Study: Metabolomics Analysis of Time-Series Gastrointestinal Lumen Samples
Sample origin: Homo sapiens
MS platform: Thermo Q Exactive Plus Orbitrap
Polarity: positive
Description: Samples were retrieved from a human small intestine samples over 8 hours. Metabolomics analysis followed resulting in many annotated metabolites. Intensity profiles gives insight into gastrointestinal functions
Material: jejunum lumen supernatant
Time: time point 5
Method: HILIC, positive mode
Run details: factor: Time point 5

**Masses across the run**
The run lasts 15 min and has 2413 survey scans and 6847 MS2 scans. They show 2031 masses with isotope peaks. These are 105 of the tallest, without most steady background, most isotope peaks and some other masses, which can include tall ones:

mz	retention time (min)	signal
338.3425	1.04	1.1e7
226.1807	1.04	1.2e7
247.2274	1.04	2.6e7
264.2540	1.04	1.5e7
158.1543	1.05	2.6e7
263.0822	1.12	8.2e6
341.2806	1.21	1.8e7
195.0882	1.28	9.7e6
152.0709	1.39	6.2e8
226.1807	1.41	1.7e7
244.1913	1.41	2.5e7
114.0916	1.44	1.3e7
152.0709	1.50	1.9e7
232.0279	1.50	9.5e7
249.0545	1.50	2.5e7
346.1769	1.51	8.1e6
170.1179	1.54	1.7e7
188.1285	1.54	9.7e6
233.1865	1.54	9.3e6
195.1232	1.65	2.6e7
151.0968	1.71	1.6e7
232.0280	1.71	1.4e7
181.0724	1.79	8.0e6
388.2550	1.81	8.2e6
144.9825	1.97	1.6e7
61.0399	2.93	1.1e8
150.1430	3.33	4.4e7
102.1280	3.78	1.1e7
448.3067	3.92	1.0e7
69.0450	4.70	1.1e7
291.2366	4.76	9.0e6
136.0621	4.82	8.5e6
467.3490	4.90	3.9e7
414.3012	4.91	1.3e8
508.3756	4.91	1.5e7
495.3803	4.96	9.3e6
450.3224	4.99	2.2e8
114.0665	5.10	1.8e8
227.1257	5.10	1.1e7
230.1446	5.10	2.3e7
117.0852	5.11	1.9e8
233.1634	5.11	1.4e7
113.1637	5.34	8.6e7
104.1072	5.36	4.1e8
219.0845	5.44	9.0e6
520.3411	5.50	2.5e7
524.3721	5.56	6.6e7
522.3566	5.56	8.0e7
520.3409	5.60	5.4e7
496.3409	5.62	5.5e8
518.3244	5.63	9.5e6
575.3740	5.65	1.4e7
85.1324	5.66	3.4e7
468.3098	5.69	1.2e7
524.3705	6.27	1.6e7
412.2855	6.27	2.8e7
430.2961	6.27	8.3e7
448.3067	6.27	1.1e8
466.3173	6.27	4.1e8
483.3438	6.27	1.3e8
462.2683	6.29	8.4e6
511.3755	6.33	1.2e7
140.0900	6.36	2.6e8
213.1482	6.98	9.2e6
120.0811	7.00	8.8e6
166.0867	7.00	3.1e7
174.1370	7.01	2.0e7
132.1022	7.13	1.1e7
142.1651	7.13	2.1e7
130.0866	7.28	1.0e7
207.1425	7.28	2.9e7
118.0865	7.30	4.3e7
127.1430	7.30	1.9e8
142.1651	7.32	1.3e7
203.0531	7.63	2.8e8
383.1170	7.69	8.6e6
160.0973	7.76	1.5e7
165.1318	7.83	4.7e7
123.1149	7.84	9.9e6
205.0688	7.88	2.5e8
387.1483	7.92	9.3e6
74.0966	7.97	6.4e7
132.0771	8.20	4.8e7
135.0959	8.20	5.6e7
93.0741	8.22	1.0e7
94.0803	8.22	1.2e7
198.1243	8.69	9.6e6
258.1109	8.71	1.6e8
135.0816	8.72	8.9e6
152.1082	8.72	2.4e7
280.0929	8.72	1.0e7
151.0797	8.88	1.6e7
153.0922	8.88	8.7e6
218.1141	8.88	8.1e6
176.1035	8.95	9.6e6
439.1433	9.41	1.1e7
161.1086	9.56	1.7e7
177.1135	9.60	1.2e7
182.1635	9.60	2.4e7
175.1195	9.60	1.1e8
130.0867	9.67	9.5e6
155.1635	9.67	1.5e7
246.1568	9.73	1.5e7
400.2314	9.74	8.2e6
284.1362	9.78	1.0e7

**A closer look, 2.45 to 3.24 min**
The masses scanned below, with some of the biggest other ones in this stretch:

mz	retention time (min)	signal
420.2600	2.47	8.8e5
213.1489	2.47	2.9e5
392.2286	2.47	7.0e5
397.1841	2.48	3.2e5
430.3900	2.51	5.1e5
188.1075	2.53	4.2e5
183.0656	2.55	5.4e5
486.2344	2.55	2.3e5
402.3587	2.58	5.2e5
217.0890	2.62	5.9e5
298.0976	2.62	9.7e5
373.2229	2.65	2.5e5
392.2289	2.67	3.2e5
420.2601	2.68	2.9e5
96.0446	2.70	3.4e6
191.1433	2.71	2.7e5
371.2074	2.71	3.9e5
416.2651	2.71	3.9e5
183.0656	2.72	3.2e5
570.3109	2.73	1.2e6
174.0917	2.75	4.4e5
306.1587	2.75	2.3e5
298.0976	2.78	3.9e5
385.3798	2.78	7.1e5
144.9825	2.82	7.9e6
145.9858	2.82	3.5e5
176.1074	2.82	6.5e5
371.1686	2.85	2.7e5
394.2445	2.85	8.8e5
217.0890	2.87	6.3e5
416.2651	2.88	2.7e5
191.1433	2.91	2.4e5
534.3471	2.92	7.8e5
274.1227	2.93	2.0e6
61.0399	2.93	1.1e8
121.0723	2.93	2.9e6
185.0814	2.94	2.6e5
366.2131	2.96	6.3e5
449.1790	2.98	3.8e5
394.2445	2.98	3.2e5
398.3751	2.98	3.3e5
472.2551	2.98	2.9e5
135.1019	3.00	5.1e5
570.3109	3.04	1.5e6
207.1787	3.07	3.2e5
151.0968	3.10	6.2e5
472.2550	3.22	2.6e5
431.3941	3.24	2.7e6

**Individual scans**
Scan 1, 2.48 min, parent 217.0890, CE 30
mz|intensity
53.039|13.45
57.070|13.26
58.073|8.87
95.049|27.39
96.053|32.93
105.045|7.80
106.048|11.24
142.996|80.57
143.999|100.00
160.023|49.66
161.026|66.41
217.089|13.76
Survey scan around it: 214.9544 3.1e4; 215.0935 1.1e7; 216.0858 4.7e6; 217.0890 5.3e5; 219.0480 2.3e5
Reads as magnesium adduct ion (MgC4H16N3O4Na+).

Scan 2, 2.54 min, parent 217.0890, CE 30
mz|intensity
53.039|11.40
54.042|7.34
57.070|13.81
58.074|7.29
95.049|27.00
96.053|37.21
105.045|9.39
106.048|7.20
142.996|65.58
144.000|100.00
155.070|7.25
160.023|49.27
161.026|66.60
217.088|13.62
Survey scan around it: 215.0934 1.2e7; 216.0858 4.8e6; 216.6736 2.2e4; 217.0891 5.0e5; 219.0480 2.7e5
Reads as magnesium adduct ion (MgC4H16N3O4Na+).

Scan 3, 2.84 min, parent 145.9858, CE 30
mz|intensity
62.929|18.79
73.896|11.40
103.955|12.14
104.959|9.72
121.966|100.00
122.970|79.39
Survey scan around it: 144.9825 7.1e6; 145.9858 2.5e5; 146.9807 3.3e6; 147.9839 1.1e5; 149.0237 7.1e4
Reads as inorganic or metal-containing ion.

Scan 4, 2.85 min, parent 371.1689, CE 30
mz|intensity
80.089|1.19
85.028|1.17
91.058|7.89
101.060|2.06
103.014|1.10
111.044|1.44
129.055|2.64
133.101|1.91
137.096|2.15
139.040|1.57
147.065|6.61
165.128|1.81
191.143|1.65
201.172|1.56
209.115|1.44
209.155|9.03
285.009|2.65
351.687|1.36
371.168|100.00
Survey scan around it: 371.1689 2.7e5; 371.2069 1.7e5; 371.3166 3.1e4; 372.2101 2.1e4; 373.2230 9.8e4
Likely formula C16H28O8 ([M+Na]+, ion C16H28NaO8+). Another ion of the same compound would help confirm this.
Fragment ions: m/z 371.168 C16H28NaO8+ (precursor); m/z 209.155 C13H21O2+; m/z 209.115 C10H18NaO3+; m/z 191.143 C13H19O+; m/z 165.128 C11H17O+; m/z 147.065 C6H11O4+; m/z 139.040 C7H7O3+; m/z 137.096 C9H13O+; m/z 133.101 C10H13+; m/z 129.055 C6H9O3+; m/z 111.044 C6H7O2+; m/z 101.060 C5H9O2+; m/z 85.028 C4H5O2+

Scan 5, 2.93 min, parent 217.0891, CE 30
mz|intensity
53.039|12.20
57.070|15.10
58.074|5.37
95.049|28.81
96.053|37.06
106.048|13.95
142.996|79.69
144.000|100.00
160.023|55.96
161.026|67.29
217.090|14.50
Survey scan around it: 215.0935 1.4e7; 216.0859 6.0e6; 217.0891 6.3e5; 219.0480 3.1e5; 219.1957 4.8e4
Reads as magnesium adduct ion (MgC4H16N3O4Na+).

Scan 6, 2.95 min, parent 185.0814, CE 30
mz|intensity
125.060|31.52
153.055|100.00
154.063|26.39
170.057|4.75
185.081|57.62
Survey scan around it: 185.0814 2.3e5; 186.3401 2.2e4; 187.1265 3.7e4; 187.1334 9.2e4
3,4,5-Trimethoxyphenol, C9H12O4, [M+H]+, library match (level 2). SMILES O(C)c1c(OC)cc(O)cc1OC. (Benzenoids > Phenols).
Fragment ions: m/z 185.081 C9H13O4+ (precursor); m/z 154.063 C8H10O3+•; m/z 153.055 C8H9O3+; m/z 125.060 C7H9O2+

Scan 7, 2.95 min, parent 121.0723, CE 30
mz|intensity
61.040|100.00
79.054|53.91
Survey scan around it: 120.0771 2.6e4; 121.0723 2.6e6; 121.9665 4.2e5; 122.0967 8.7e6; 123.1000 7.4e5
Best ion formula, uncertain: C2H9N4O2+.

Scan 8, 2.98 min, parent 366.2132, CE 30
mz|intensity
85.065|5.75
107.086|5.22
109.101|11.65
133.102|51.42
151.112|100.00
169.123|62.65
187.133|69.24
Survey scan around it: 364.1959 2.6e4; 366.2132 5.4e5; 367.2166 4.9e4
Likely formula C16H28O8 ([M+NH4]+, ion C16H32NO8+).
Fragment ions: m/z 187.133 C10H19O3+; m/z 169.123 C10H17O2+; m/z 151.112 C10H15O+; m/z 133.102 C10H13+; m/z 109.101 C8H13+; m/z 107.086 C8H11+; m/z 85.065 C5H9O+

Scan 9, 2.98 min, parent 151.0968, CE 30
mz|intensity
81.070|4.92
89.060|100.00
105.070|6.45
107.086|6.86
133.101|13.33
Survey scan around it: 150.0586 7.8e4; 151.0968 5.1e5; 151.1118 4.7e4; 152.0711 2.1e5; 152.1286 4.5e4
[M+H]+ of C6H14O4; a weak lead is Triethylene glycol, OCCOCCOCCO or something close to it. Class: Organooxygen compounds.
Ranked candidates for C6H14O4 [M+H]+: Triethylene glycol, OCCOCCOCCO (45%); none of these (55%)
Fragment ions: m/z 89.060 C4H9O2+

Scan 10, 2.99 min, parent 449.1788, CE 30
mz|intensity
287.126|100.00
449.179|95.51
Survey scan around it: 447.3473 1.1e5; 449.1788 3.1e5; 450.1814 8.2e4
Best ion formula, uncertain: C21H30NaO9+. A better scan would help confirm this.
Fragment ions: m/z 449.179 C21H30NaO9+ (precursor); m/z 287.126 C15H20NaO4+

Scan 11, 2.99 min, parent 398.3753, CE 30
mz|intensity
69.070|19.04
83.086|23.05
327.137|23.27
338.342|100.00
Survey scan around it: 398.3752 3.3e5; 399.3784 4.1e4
Best ion formula, uncertain: C23H48N3O2+.
Fragment ions: m/z 338.342 C22H44NO+; m/z 83.086 C6H11+; m/z 69.070 C5H9+

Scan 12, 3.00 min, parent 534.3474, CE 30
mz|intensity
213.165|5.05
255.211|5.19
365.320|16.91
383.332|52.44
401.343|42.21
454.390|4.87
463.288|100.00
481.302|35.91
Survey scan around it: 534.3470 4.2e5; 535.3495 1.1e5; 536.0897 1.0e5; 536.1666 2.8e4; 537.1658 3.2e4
Likely formula C27H48O7S ([M+NH4]+, ion C27H52NO7S+).

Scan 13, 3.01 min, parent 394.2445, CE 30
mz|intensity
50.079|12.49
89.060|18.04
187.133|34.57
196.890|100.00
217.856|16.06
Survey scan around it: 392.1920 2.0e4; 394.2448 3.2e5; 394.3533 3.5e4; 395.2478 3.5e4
Best ion formula, uncertain: C18H36NO8+. A better scan would help confirm this. Much of the strong signal is not assigned to this ion.

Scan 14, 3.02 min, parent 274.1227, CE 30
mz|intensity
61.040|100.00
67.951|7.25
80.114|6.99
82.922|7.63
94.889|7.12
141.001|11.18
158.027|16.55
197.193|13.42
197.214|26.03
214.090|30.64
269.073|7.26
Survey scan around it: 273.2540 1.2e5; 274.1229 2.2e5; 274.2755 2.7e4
Candidate ion formulas, none certain: C11H20N3O3S+, score 0.32.

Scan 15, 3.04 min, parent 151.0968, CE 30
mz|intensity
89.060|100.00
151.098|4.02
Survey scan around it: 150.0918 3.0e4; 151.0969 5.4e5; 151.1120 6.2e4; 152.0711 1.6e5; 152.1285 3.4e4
Likely formula C6H14O4 ([M+H]+, ion C6H15O4+).
Ranked candidates for C6H14O4 [M+H]+: Triethylene glycol, OCCOCCOCCO (41%); none of these (59%)
Fragment ions: m/z 151.098 C6H15O4+ (precursor); m/z 89.060 C4H9O2+

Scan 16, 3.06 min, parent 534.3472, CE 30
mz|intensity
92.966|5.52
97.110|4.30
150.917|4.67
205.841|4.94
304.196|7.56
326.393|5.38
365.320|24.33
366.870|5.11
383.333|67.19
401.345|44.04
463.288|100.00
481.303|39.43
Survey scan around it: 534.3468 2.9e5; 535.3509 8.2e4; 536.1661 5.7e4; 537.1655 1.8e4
Likely formula C27H48O7S ([M+NH4]+, ion C27H52NO7S+).

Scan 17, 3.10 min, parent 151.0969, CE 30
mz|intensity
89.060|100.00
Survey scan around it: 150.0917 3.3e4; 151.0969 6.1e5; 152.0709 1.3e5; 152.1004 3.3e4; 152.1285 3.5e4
Likely formula C6H14O4 ([M+H]+, ion C6H15O4+).
Ranked candidates for C6H14O4 [M+H]+: Triethylene glycol, OCCOCCOCCO (41%); none of these (59%)
Fragment ions: m/z 89.060 C4H9O2+

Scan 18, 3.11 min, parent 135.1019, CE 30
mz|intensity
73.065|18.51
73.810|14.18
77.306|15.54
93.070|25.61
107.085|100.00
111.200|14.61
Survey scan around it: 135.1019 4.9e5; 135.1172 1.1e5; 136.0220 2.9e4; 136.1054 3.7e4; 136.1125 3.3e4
Ion formula C6H15O3+; adduct and structure open. A better scan would help confirm this. Much of the strong signal is not assigned to this ion.

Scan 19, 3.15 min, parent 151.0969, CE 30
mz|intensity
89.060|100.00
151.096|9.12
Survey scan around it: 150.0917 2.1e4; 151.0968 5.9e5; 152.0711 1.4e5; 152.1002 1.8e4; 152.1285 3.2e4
Likely formula C6H14O4 ([M+H]+, ion C6H15O4+).
Ranked candidates for C6H14O4 [M+H]+: Triethylene glycol, OCCOCCOCCO (41%); none of these (59%)
Fragment ions: m/z 151.096 C6H15O4+ (precursor); m/z 89.060 C4H9O2+

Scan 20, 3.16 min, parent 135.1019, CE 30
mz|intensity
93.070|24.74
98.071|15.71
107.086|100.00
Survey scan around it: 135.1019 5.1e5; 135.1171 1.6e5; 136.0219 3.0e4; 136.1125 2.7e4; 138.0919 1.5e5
Best ion formula, uncertain: C6H15O3+. Much of the strong signal is not assigned to this ion.

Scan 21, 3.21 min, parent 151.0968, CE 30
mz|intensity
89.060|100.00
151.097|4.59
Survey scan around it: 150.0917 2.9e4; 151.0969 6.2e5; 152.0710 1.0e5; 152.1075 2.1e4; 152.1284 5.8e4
Likely formula C6H14O4 ([M+H]+, ion C6H15O4+).
Ranked candidates for C6H14O4 [M+H]+: Triethylene glycol, OCCOCCOCCO (41%); none of these (59%)
Fragment ions: m/z 151.097 C6H15O4+ (precursor); m/z 89.060 C4H9O2+

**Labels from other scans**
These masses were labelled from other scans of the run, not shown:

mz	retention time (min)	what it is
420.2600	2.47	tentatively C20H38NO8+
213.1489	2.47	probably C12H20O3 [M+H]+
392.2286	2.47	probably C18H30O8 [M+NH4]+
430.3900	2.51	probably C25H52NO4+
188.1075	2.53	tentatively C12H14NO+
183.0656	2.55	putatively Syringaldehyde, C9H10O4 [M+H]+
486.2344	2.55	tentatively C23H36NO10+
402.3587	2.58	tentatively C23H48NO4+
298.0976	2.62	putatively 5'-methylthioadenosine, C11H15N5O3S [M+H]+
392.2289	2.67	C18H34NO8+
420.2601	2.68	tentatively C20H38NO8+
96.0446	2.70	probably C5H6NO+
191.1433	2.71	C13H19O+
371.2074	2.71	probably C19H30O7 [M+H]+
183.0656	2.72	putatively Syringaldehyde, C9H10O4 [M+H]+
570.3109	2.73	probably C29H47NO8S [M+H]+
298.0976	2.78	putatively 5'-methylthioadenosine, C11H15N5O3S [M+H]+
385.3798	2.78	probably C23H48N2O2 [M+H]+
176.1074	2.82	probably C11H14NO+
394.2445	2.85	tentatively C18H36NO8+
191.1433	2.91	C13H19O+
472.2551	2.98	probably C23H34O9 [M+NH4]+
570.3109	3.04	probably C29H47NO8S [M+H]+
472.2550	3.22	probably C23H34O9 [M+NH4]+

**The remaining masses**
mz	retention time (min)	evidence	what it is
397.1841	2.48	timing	probably [M+Na]+ of the molecule that gives 392.2286 (C18H30O8)
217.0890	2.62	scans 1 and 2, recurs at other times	probably a magnesium adduct ion (perhaps background, or a peak's tail)
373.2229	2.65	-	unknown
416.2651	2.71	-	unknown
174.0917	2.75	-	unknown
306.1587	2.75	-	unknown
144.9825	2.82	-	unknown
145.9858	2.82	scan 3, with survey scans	probably an isotope peak of 144.9825
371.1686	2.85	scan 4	probably C16H28O8 [M+Na]+
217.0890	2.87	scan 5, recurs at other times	probably a magnesium adduct ion (perhaps background, or a peak's tail)
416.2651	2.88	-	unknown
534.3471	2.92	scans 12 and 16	probably C27H48O7S [M+NH4]+
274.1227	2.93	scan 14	unknown
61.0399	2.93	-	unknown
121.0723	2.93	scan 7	tentatively C2H9N4O2+
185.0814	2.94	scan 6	putatively 3,4,5-Trimethoxyphenol, C9H12O4 [M+H]+
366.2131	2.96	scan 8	probably C16H28O8 [M+NH4]+
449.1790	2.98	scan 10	tentatively C21H30NaO9+
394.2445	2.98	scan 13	tentatively C18H36NO8+ (the spectrum may be mixed)
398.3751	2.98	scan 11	tentatively C23H48N3O2+
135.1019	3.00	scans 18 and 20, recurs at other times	probably C6H15O3+ (the spectrum may be mixed) (perhaps background, or a peak's tail)
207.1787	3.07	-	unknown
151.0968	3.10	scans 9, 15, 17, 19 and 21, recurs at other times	tentatively Triethylene glycol or an isomer, C6H14O4 [M+H]+, usually a lab contaminant (perhaps background, or a peak's tail)
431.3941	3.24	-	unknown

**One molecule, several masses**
- At 2.47 min, 2 masses probably come from one molecule, C18H30O8: 392.2286 [M+NH4]+ and 397.1841 [M+Na]+.